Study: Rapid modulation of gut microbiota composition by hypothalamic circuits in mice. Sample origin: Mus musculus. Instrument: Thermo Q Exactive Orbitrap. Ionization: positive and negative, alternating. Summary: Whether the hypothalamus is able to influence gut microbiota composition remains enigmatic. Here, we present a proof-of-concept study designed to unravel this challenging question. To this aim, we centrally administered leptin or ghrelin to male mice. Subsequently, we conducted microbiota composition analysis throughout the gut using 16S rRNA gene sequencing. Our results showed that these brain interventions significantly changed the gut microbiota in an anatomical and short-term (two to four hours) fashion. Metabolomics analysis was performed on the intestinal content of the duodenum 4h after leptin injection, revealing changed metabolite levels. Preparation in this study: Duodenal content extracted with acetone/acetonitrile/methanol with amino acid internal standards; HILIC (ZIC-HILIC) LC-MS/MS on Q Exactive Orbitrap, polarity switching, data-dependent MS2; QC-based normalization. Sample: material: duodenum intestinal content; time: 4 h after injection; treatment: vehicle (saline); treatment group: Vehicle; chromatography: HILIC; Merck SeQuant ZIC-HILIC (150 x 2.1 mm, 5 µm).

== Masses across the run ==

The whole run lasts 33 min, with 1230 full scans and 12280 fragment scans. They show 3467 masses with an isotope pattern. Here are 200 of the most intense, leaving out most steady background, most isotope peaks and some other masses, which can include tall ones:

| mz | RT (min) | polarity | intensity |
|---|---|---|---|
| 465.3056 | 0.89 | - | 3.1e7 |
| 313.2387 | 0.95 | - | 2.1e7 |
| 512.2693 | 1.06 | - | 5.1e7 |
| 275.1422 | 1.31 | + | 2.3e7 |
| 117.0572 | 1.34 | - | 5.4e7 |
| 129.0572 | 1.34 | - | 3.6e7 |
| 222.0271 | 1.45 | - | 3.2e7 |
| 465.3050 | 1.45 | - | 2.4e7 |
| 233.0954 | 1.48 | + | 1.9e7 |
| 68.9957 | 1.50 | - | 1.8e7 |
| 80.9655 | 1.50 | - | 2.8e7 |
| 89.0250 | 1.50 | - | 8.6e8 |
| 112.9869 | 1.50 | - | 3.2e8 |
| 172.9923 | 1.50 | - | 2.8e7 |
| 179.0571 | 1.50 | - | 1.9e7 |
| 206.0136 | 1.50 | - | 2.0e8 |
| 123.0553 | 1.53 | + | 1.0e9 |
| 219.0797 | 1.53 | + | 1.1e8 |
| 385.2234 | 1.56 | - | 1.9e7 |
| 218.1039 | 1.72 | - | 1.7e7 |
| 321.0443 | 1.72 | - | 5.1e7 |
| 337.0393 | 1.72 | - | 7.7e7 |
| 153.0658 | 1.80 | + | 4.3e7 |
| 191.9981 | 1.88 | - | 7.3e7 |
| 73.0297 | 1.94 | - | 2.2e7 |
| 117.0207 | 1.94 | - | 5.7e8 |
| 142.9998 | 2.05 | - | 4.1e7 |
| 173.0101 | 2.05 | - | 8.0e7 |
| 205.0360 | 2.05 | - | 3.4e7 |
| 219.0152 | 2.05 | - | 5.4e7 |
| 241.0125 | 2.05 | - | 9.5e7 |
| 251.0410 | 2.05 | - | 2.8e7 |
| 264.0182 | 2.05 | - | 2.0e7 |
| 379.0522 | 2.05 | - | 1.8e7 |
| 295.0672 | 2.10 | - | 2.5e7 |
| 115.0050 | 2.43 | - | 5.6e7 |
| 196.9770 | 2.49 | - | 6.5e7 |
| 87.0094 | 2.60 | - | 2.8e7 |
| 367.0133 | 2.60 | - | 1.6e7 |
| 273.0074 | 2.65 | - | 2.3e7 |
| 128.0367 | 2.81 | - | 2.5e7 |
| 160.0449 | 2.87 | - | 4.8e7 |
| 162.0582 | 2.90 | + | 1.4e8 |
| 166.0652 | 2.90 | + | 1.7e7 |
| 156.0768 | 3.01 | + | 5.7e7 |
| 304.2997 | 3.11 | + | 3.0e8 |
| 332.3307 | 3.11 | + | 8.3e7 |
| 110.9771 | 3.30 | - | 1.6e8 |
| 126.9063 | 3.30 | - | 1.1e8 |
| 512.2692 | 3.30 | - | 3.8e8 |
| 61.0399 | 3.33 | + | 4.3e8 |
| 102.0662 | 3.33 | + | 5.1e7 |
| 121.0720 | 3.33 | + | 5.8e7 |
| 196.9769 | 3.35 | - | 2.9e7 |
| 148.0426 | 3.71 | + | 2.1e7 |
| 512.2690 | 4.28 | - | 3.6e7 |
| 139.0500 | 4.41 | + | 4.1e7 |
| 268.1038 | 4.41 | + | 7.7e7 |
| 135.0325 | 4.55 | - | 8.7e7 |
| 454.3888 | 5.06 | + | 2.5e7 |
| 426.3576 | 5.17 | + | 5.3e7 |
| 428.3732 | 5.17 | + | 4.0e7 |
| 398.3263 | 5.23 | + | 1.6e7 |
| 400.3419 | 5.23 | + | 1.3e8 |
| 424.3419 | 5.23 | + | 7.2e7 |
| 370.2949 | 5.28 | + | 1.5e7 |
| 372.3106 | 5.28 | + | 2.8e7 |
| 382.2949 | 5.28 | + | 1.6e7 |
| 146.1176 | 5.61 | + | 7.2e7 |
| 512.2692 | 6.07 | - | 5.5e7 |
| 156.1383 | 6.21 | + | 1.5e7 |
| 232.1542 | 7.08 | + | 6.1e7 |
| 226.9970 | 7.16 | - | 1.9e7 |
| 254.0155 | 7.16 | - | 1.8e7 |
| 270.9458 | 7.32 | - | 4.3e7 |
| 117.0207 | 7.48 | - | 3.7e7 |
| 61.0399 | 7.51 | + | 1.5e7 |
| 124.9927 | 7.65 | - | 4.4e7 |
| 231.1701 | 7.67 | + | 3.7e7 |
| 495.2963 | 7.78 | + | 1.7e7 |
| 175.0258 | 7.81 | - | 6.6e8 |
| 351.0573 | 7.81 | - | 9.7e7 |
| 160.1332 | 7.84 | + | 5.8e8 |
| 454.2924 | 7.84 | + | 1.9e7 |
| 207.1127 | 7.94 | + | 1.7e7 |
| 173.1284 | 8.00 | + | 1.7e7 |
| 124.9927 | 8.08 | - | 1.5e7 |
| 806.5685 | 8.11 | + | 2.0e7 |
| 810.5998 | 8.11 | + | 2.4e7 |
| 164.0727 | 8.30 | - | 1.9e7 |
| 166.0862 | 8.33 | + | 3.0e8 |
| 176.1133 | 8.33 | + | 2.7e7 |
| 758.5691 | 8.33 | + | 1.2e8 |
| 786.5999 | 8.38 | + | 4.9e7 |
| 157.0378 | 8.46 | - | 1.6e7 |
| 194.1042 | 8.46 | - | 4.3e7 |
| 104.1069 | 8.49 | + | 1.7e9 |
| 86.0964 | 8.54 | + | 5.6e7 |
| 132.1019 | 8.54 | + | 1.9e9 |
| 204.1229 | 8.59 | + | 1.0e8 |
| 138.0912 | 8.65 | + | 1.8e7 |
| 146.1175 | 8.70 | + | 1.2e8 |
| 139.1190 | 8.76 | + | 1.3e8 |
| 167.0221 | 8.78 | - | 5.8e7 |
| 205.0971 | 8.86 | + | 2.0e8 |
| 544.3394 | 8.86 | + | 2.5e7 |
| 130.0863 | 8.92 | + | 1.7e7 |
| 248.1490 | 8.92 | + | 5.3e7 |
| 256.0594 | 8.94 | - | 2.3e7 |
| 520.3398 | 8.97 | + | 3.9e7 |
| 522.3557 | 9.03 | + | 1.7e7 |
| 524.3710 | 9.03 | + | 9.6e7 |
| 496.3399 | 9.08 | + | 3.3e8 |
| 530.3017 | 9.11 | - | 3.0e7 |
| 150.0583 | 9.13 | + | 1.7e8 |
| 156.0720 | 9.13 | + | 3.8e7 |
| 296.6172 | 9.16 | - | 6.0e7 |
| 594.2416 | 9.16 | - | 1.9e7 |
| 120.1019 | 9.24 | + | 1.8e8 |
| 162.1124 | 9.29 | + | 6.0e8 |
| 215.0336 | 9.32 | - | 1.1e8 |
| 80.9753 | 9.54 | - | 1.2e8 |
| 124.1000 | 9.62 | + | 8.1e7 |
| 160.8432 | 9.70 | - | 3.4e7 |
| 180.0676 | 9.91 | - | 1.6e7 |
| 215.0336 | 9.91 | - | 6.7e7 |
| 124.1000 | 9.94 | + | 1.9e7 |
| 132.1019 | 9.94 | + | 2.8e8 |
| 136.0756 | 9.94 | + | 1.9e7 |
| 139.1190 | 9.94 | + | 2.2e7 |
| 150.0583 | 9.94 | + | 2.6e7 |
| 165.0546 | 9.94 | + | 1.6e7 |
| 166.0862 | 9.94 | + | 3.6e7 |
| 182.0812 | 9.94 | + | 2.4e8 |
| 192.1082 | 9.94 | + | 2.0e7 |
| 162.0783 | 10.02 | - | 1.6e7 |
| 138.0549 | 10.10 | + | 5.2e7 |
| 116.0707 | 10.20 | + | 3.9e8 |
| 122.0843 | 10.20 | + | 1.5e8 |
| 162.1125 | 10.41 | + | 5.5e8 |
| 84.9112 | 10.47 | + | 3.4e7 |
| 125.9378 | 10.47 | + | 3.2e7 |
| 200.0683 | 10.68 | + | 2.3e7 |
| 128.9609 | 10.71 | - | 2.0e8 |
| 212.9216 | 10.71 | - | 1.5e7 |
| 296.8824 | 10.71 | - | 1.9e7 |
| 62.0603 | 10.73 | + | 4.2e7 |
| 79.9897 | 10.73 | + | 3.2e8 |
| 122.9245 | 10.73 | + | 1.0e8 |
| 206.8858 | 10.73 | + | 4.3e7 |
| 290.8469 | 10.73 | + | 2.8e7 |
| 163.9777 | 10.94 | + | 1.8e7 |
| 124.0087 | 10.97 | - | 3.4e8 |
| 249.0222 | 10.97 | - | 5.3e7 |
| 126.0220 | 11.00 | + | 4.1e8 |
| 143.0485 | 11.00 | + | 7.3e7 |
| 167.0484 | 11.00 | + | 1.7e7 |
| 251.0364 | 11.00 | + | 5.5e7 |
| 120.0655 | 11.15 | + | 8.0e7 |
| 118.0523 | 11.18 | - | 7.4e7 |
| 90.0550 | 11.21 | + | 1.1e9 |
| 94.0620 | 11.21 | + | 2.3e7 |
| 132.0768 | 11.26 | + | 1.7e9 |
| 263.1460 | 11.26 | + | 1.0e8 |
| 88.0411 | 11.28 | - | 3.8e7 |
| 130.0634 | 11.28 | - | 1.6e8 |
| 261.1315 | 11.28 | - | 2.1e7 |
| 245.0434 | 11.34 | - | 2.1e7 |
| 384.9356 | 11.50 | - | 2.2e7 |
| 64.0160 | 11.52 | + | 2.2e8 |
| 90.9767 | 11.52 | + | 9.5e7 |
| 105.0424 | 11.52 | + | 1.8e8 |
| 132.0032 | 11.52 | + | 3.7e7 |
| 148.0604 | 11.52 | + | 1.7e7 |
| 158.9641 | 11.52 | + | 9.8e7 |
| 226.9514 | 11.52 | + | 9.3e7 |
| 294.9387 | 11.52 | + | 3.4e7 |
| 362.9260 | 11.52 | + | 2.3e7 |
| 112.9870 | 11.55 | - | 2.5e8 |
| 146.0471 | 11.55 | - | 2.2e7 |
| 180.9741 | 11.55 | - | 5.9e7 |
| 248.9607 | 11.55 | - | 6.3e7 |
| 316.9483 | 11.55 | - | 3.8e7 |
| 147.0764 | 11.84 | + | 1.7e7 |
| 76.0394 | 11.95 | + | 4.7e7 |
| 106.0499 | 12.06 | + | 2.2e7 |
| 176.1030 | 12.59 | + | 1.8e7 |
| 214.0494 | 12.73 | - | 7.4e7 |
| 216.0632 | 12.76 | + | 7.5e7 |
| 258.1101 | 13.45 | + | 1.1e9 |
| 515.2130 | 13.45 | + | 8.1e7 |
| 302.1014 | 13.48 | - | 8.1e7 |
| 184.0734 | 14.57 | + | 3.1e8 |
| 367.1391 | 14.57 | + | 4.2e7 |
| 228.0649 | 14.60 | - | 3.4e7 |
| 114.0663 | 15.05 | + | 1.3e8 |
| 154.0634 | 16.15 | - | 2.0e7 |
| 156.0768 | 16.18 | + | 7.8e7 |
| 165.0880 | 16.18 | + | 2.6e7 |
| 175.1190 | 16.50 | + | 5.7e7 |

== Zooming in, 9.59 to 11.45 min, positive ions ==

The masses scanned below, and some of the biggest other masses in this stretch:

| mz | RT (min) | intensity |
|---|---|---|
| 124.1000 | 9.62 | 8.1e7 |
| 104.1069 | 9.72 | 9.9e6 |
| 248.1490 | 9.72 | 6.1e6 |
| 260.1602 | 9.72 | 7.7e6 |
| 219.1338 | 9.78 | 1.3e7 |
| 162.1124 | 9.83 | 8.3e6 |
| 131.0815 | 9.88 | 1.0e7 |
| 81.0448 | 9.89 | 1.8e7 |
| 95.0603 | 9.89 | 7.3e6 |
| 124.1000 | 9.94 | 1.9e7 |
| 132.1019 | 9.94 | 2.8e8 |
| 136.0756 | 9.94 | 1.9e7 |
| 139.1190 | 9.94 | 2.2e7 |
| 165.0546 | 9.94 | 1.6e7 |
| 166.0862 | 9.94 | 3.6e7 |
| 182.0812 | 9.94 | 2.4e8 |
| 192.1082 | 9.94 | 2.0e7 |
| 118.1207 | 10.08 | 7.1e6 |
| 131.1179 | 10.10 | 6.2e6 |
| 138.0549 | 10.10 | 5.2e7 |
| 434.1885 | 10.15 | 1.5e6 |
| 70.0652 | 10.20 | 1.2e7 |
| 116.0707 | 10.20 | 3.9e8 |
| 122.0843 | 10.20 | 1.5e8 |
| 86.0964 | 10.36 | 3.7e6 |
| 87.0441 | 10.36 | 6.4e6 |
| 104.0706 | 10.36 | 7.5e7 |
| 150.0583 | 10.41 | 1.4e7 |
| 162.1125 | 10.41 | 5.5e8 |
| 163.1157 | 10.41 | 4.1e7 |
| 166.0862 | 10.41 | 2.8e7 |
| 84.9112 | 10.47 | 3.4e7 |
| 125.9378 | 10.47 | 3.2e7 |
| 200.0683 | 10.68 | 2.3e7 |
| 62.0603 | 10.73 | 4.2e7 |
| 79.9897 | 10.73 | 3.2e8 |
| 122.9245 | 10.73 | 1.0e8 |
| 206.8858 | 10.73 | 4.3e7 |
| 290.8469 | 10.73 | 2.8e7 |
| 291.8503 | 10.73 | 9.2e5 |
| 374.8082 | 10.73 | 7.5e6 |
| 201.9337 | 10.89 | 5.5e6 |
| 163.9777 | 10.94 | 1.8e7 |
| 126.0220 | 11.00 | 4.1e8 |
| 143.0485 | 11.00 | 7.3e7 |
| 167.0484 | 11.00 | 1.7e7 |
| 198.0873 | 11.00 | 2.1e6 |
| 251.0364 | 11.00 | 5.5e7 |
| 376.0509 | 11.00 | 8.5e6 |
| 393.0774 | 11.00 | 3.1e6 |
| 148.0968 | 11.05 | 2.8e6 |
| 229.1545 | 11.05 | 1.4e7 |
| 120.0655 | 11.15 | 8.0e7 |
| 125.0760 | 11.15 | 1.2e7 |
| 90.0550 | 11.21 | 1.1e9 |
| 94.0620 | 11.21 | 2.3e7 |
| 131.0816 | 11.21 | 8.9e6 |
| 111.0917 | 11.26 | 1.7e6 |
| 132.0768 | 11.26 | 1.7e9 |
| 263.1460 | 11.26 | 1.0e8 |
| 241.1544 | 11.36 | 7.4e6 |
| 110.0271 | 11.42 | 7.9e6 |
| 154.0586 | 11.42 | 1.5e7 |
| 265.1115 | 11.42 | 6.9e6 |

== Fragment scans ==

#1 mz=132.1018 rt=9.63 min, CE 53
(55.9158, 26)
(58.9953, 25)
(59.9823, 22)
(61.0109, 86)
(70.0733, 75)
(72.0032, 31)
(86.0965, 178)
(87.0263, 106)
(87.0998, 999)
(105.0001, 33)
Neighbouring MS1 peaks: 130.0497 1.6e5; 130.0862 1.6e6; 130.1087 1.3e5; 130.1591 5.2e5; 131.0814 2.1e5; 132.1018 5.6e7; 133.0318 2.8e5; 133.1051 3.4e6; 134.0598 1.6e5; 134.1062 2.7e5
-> Composition C6H14NO2+; not identified further. May be an in-source fragment. Much of the strong signal is not assigned to this ion.

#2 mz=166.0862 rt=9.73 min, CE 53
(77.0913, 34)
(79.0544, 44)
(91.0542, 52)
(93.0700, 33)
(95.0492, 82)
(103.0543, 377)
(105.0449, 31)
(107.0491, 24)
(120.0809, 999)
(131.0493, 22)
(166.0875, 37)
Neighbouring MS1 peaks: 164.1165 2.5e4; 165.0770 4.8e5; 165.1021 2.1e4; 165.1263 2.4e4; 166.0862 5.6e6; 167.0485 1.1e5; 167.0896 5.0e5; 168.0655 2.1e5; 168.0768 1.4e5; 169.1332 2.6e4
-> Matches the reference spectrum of Phenylalanine. Formula C9H11NO2, ion [M+H]+, structure NC(Cc1ccccc1)C(=O)O. (Organic acids and derivatives > Carboxylic acids and derivatives).
Peaks:
  79.0544 = C6H7+ loss of C3H5NO2
  91.0542 = C7H7+ benzyl/tropylium
  93.0700 = C7H9+ loss of C2H3NO2
  95.0492 = C6H7O+ loss of C3H5NO
  103.0543 = C8H7+ loss of CH5NO2
  107.0491 = C7H7O+ loss of C2H5NO
  120.0809 = C8H10N+ phenylalanine immonium
  166.0875 = C9H12NO2+ precursor

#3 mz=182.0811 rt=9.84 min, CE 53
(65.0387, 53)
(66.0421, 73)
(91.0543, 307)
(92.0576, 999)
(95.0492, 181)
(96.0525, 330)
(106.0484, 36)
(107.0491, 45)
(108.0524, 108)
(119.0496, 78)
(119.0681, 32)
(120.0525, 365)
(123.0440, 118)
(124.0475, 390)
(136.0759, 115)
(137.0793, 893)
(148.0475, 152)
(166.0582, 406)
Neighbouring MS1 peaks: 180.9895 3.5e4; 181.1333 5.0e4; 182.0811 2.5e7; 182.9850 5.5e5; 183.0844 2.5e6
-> Composition C9H12NO3+; not identified further. Much of the strong signal is not assigned to this ion.

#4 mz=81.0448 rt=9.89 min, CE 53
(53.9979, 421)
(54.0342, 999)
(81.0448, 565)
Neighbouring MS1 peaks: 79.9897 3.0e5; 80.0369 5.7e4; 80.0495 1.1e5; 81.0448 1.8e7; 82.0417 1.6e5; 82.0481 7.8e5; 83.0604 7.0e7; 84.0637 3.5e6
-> Likely formula C4H4N2 ([M+H]+, ion C4H5N2+). Confidence 0.90.
Peaks:
  54.0342 = C3H4N+ loss of HCN
  81.0448 = C4H5N2+ precursor

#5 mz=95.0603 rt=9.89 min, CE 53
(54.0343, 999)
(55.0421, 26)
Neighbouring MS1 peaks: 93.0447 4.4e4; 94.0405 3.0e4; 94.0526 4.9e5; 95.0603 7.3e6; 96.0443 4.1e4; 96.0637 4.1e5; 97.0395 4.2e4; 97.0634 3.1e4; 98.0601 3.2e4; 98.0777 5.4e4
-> Composition C5H7N2+; not identified further. Confidence 1.00.
Peaks:
  54.0343 = C3H4N+ loss of C2H3N

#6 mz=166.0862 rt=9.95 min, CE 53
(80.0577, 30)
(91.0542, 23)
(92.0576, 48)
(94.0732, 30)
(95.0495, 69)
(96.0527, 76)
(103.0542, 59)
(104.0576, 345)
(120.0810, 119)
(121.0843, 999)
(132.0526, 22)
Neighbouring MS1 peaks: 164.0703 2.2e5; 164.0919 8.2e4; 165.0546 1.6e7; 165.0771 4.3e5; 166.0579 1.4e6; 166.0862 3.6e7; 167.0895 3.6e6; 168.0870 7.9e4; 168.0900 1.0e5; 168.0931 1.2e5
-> Composition C9H12NO2+; not identified further. Much of the strong signal is not assigned to this ion.

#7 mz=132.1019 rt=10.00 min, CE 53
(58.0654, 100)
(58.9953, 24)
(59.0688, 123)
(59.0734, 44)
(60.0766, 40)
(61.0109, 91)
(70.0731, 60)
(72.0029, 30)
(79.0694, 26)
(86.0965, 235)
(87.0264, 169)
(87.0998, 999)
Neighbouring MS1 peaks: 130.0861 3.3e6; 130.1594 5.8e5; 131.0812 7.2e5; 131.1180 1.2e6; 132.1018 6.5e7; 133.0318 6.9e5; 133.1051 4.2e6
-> Likely formula C6H13NO2 ([M+H]+, ion C6H14NO2+). Much of the strong signal is not assigned to this ion.

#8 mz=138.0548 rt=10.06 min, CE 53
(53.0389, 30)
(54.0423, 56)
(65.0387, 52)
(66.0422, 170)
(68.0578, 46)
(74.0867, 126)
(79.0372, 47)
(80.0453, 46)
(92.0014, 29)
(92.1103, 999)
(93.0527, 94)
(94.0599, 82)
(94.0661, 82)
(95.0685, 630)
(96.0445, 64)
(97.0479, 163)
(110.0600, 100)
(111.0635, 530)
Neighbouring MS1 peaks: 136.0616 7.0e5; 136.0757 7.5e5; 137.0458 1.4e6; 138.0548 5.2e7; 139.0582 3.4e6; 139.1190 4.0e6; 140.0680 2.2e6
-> Best ion formula, uncertain: C7H8NO2+. Much of the strong signal is not assigned to this ion.

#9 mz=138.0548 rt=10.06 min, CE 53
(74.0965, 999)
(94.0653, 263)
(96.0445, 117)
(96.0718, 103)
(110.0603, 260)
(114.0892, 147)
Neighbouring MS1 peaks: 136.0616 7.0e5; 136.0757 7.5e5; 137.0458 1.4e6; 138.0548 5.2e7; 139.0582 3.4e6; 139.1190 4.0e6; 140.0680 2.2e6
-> Composition C7H8NO2+; not identified further. Much of the strong signal is not assigned to this ion.

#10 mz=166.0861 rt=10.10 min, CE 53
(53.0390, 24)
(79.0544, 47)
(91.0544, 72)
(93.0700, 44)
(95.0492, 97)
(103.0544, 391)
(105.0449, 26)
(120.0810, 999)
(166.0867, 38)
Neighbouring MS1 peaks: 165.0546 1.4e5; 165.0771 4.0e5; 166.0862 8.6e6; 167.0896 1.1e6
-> C9H11NO2, seen as [M+H]+. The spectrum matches Phenylalanine, NC(Cc1ccccc1)C(=O)O (MSI level 2).
Peaks:
  53.0390 = C4H5+ loss of C5H7NO2
  79.0544 = C6H7+ loss of C3H5NO2
  91.0544 = C7H7+ benzyl/tropylium
  93.0700 = C7H9+ loss of C2H3NO2
  95.0492 = C6H7O+ loss of C3H5NO
  103.0544 = C8H7+ loss of CH5NO2
  120.0810 = C8H10N+ phenylalanine immonium
  166.0867 = C9H12NO2+ precursor

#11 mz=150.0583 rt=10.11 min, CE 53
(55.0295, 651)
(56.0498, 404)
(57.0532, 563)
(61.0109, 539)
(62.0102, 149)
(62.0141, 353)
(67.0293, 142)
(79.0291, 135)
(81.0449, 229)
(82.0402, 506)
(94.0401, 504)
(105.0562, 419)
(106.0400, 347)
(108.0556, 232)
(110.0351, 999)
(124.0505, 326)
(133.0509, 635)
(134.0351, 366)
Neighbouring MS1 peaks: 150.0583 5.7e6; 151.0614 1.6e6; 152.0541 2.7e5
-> Fragments with one fitting formula: 56.0498 C3H6N+. Formula: undetermined. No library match.

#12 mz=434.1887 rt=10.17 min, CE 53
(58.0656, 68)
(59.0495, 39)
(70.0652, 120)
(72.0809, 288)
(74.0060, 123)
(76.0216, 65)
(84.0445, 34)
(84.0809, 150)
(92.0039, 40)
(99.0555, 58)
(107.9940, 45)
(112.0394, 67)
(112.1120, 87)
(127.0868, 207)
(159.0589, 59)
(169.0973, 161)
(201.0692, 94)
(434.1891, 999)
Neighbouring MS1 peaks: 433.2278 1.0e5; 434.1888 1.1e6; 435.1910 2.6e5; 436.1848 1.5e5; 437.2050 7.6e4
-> Best ion formula, uncertain: C17H32N5O4S2+. Confidence 0.64.
Peaks:
  58.0656 = C3H8N+
  59.0495 = C3H7O+
  70.0652 = C4H8N+
  72.0809 = C4H10N+
  74.0060 = C2H4NS+
  76.0216 = C2H6NS+
  84.0445 = C4H6NO+
  84.0809 = C5H10N+
  99.0555 = C4H7N2O+
  107.9940 = C2H6NS2+
  112.0394 = C5H6NO2+
  112.1120 = C7H14N+
  127.0868 = C6H11N2O+
  159.0589 = C6H11N2OS+
  169.0973 = C8H13N2O2+
  434.1891 = C17H32N5O4S2+ precursor

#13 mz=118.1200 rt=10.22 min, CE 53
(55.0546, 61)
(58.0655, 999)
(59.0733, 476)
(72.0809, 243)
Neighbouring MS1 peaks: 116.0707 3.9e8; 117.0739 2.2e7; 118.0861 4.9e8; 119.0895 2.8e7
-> Fragments with one fitting formula: 72.0809 C4H10N+, 58.0655 C3H8N+. Formula: undetermined. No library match. The spectrum may be mixed.

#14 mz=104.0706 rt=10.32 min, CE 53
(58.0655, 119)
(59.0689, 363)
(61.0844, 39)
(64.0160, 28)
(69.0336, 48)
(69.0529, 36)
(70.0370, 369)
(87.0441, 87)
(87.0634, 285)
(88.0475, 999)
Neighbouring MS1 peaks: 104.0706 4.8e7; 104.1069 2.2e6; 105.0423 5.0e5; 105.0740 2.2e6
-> Likely formula C4H9NO2 ([M+H]+, ion C4H10NO2+). Much of the strong signal is not assigned to this ion.

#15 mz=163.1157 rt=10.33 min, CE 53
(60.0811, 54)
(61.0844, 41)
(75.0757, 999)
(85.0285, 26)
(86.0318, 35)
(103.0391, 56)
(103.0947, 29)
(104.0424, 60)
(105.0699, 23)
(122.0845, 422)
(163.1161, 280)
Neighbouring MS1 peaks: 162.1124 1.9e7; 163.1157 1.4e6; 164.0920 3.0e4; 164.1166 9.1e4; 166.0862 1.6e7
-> Composition C7H16NO3+; not identified further. What was isolated is the M+1 isotope of that ion.

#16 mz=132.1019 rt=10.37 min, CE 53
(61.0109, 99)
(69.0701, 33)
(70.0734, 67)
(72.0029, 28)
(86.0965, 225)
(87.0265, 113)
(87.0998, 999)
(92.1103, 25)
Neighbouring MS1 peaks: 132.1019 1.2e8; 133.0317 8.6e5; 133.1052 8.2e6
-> Likely formula C6H13NO2 ([M+H]+, ion C6H14NO2+). Much of the strong signal is not assigned to this ion.

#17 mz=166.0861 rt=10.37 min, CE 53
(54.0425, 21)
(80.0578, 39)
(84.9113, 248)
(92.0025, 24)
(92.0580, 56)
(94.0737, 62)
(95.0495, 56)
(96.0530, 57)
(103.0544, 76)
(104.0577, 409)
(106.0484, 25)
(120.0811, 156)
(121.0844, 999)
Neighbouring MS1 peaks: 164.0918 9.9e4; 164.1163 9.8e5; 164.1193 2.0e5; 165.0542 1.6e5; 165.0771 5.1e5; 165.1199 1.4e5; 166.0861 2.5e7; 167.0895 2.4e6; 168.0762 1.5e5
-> Composition C9H12NO2+; not identified further. Much of the strong signal is not assigned to this ion.

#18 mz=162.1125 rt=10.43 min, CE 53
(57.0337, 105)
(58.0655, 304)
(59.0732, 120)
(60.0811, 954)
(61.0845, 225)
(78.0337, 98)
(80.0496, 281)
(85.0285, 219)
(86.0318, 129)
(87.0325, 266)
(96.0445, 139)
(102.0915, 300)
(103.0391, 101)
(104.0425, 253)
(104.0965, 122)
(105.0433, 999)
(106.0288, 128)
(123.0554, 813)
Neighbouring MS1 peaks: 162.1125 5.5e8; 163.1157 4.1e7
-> Composition C7H16NO3+; not identified further. Confidence 1.00. Class: Organonitrogen compounds.
Peaks:
  57.0337 = C3H5O+ loss of C4H11NO2
  58.0655 = C3H8N+ loss of C4H8O3
  60.0811 = C3H10N+ loss of C4H6O3
  78.0337 = C5H4N+
  80.0496 = C5H6N+
  85.0285 = C4H5O2+
  96.0445 = C5H6NO+
  102.0915 = C5H12NO+ loss of C2H4O2
  103.0391 = C4H7O3+ loss of C3H9N

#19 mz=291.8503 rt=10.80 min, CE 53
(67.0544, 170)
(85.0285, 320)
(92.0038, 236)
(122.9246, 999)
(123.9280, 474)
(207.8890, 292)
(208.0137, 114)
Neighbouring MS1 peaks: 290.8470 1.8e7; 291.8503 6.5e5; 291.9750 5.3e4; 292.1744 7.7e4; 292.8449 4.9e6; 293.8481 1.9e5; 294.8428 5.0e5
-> Likely inorganic or metal-containing ion. Confidence 0.80.

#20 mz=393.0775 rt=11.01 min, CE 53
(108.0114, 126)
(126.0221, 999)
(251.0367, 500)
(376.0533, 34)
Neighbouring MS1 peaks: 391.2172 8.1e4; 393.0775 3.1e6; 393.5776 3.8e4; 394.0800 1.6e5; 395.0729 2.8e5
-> Candidate ion formulas, none certain: C17H18ClN4O3S+, score 0.11. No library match.

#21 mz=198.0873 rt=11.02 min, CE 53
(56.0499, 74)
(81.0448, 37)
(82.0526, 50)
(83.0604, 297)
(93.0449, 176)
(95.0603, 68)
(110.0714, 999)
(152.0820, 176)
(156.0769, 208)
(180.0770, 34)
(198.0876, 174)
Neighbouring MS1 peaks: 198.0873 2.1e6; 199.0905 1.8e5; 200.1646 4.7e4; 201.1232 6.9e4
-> [M+H]+, C8H11N3O3, CC(=O)NC(Cc1cnc[nH]1)C(=O)O, N-Acetylhistidine [level 2].
Peaks:
  56.0499 = C3H6N+ loss of C5H6N2O3
  81.0448 = C4H5N2+ loss of C4H7NO3
  83.0604 = C4H7N2+ loss of C4H5NO3
  93.0449 = C5H5N2+ loss of C3H7NO3
  95.0603 = C5H7N2+ loss of C3H5NO3
  110.0714 = C5H8N3+ histidine immonium
  152.0820 = C7H10N3O+ loss of CH2O2
  156.0769 = C6H10N3O2+ loss of C2H2O
  180.0770 = C8H10N3O2+ loss of H2O
  198.0876 = C8H12N3O3+ precursor

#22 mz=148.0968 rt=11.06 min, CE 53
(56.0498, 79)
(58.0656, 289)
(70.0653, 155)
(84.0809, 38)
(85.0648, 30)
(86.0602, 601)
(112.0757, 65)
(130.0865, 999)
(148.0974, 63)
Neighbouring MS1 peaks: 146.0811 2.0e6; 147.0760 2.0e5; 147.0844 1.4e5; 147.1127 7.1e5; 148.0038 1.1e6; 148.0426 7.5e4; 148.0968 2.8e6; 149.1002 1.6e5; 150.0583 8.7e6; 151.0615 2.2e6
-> Composition C6H14NO3+; not identified further. Confidence 1.00.
Peaks:
  56.0498 = C3H6N+ loss of C3H8O3
  58.0656 = C3H8N+ loss of C3H6O3
  70.0653 = C4H8N+ loss of C2H6O3
  86.0602 = C4H8NO+ loss of C2H6O2
  112.0757 = C6H10NO+ loss of 2 H2O
  130.0865 = C6H12NO2+ loss of H2O
  148.0974 = C6H14NO3+ precursor

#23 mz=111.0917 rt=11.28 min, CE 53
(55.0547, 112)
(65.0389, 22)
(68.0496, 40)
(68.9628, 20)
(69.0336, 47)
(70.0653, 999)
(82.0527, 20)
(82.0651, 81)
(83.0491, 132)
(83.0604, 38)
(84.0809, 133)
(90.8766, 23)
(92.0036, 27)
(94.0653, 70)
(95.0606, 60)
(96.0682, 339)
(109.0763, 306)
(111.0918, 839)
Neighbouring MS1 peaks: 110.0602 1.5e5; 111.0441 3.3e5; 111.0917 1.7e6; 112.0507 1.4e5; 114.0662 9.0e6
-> Composition C6H11N2+; not identified further. Confidence 1.00.
Peaks:
  55.0547 = C4H7+ loss of C2H4N2
  68.0496 = C4H6N+ loss of C2H5N
  70.0653 = C4H8N+ loss of C2H3N
  82.0651 = C5H8N+ loss of CH3N
  84.0809 = C5H10N+ loss of HCN
  94.0653 = C6H8N+ loss of NH3
  95.0606 = C5H7N2+ loss of CH4
  111.0918 = C6H11N2+ precursor

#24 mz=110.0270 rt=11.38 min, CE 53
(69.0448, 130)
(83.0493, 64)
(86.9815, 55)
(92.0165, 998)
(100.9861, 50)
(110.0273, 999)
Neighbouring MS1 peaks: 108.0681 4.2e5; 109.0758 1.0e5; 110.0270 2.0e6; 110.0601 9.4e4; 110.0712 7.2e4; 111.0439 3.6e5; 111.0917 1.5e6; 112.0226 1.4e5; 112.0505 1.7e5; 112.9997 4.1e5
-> Likely formula C2H7NO2S ([M+H]+, ion C2H8NO2S+). Confidence 0.98.
Candidates for C2H7NO2S [M+H]+, with the chance of each:
  Hypotaurine, NCCS(=O)O, p=0.21
  C=S(=O)(O)NC, p=0.03
  other, p=0.76
Peaks:
  92.0165 = C2H6NOS+ loss of H2O
  110.0273 = C2H8NO2S+ precursor

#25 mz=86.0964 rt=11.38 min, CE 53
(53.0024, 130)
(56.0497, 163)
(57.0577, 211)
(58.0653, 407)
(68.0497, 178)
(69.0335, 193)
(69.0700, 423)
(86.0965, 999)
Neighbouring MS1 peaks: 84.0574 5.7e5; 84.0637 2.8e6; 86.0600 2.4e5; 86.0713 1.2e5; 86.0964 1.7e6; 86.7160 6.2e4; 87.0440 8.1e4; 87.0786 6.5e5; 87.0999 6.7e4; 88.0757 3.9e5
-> Likely formula C5H11N ([M+H]+, ion C5H12N+). Confidence 0.75.
Peaks:
  56.0497 = C3H6N+ loss of C2H6
  58.0653 = C3H8N+ loss of C2H4
  69.0700 = C5H9+ loss of NH3
  86.0965 = C5H12N+ precursor

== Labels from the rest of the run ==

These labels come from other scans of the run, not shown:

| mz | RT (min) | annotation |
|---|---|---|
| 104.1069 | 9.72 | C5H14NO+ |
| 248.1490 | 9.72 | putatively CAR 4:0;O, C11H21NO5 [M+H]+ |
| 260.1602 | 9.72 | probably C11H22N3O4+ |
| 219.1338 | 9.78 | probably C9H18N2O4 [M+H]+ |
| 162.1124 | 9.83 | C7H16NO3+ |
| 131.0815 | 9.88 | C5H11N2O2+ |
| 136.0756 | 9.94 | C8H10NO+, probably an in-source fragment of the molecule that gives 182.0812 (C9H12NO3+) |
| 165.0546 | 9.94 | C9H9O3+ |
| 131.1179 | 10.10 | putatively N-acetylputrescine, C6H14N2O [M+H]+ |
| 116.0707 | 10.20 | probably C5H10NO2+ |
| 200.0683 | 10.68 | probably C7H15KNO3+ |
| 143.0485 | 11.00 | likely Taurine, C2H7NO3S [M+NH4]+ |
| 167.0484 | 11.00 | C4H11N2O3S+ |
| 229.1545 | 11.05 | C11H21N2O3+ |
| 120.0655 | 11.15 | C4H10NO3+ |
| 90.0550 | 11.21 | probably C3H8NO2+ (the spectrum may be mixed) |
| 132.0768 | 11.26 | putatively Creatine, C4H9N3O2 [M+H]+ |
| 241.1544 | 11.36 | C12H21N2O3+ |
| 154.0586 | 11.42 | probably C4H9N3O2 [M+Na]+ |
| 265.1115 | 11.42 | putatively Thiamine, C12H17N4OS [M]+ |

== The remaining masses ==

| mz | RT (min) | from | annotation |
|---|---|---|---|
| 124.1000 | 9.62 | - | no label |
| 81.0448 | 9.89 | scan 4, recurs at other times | probably C4H4N2 [M+H]+ (perhaps background, or a peak's tail) |
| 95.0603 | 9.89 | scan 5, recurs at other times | C5H7N2+ (perhaps background, or a peak's tail) |
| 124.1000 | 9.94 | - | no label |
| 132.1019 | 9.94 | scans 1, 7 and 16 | probably C6H13NO2 [M+H]+ (the spectrum may be mixed) |
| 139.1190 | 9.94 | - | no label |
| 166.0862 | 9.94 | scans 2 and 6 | putatively Phenylalanine, C9H11NO2 [M+H]+ |
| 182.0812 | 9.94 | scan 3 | probably C9H12NO3+ (the spectrum may be mixed) |
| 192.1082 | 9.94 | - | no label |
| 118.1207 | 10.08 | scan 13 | no label |
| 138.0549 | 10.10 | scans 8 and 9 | tentatively C7H8NO2+ (the spectrum may be mixed) |
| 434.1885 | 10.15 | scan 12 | tentatively C17H32N5O4S2+ |
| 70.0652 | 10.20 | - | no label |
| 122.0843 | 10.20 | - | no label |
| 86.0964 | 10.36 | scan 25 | probably C5H11N [M+H]+ |
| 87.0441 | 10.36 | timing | probably [M+H-NH3]+ of the molecule that gives 104.0706 (C4H9NO2) |
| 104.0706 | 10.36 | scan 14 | probably C4H9NO2 [M+H]+ (the spectrum may be mixed) |
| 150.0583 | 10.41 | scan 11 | no label |
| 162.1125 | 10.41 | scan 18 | C7H16NO3+ |
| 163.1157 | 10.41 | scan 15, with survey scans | probably an isotope peak of 162.1125 |
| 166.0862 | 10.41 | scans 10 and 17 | putatively Phenylalanine, C9H11NO2 [M+H]+ |
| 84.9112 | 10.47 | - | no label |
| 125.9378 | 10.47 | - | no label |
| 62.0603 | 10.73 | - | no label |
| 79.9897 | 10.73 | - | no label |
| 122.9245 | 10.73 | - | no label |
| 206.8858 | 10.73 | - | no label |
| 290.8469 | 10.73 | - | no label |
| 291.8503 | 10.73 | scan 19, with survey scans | probably an isotope peak of 290.8469 |
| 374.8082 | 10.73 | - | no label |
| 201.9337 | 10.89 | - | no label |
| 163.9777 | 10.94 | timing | probably [M+K]+ of the molecule that gives 143.0485 (likely Taurine) |
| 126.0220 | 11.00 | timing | probably [M+H]+ of the molecule that gives 143.0485 (likely Taurine) |
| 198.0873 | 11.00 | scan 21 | putatively N-Acetylhistidine, C8H11N3O3 [M+H]+ |
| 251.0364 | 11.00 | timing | probably [2M+H]+ of the molecule that gives 143.0485 (likely Taurine) |
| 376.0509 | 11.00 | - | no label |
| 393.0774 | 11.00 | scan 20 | no label |
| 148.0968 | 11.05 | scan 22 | C6H14NO3+ |
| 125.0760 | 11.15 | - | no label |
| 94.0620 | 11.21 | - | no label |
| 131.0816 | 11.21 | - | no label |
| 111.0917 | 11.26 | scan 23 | C6H11N2+ |
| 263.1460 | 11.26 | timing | probably [2M+H]+ of the molecule that gives 132.0768 (putatively Creatine) |
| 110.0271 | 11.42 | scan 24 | probably C2H7NO2S [M+H]+ |

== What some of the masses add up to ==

- At 10.36 min, 2 masses probably come from one molecule, C4H9NO2: 104.0706 [M+H]+ and 87.0441 [M+H-NH3]+.
- At 11.00 min, 4 masses probably come from one molecule, likely Taurine (C2H7NO3S): 143.0485 [M+NH4]+, 126.0220 [M+H]+, 163.9777 [M+K]+ and 251.0364 [2M+H]+.
- At 11.26 min, 2 masses probably come from one molecule, putatively Creatine (C4H9N3O2): 132.0768 [M+H]+ and 263.1460 [2M+H]+.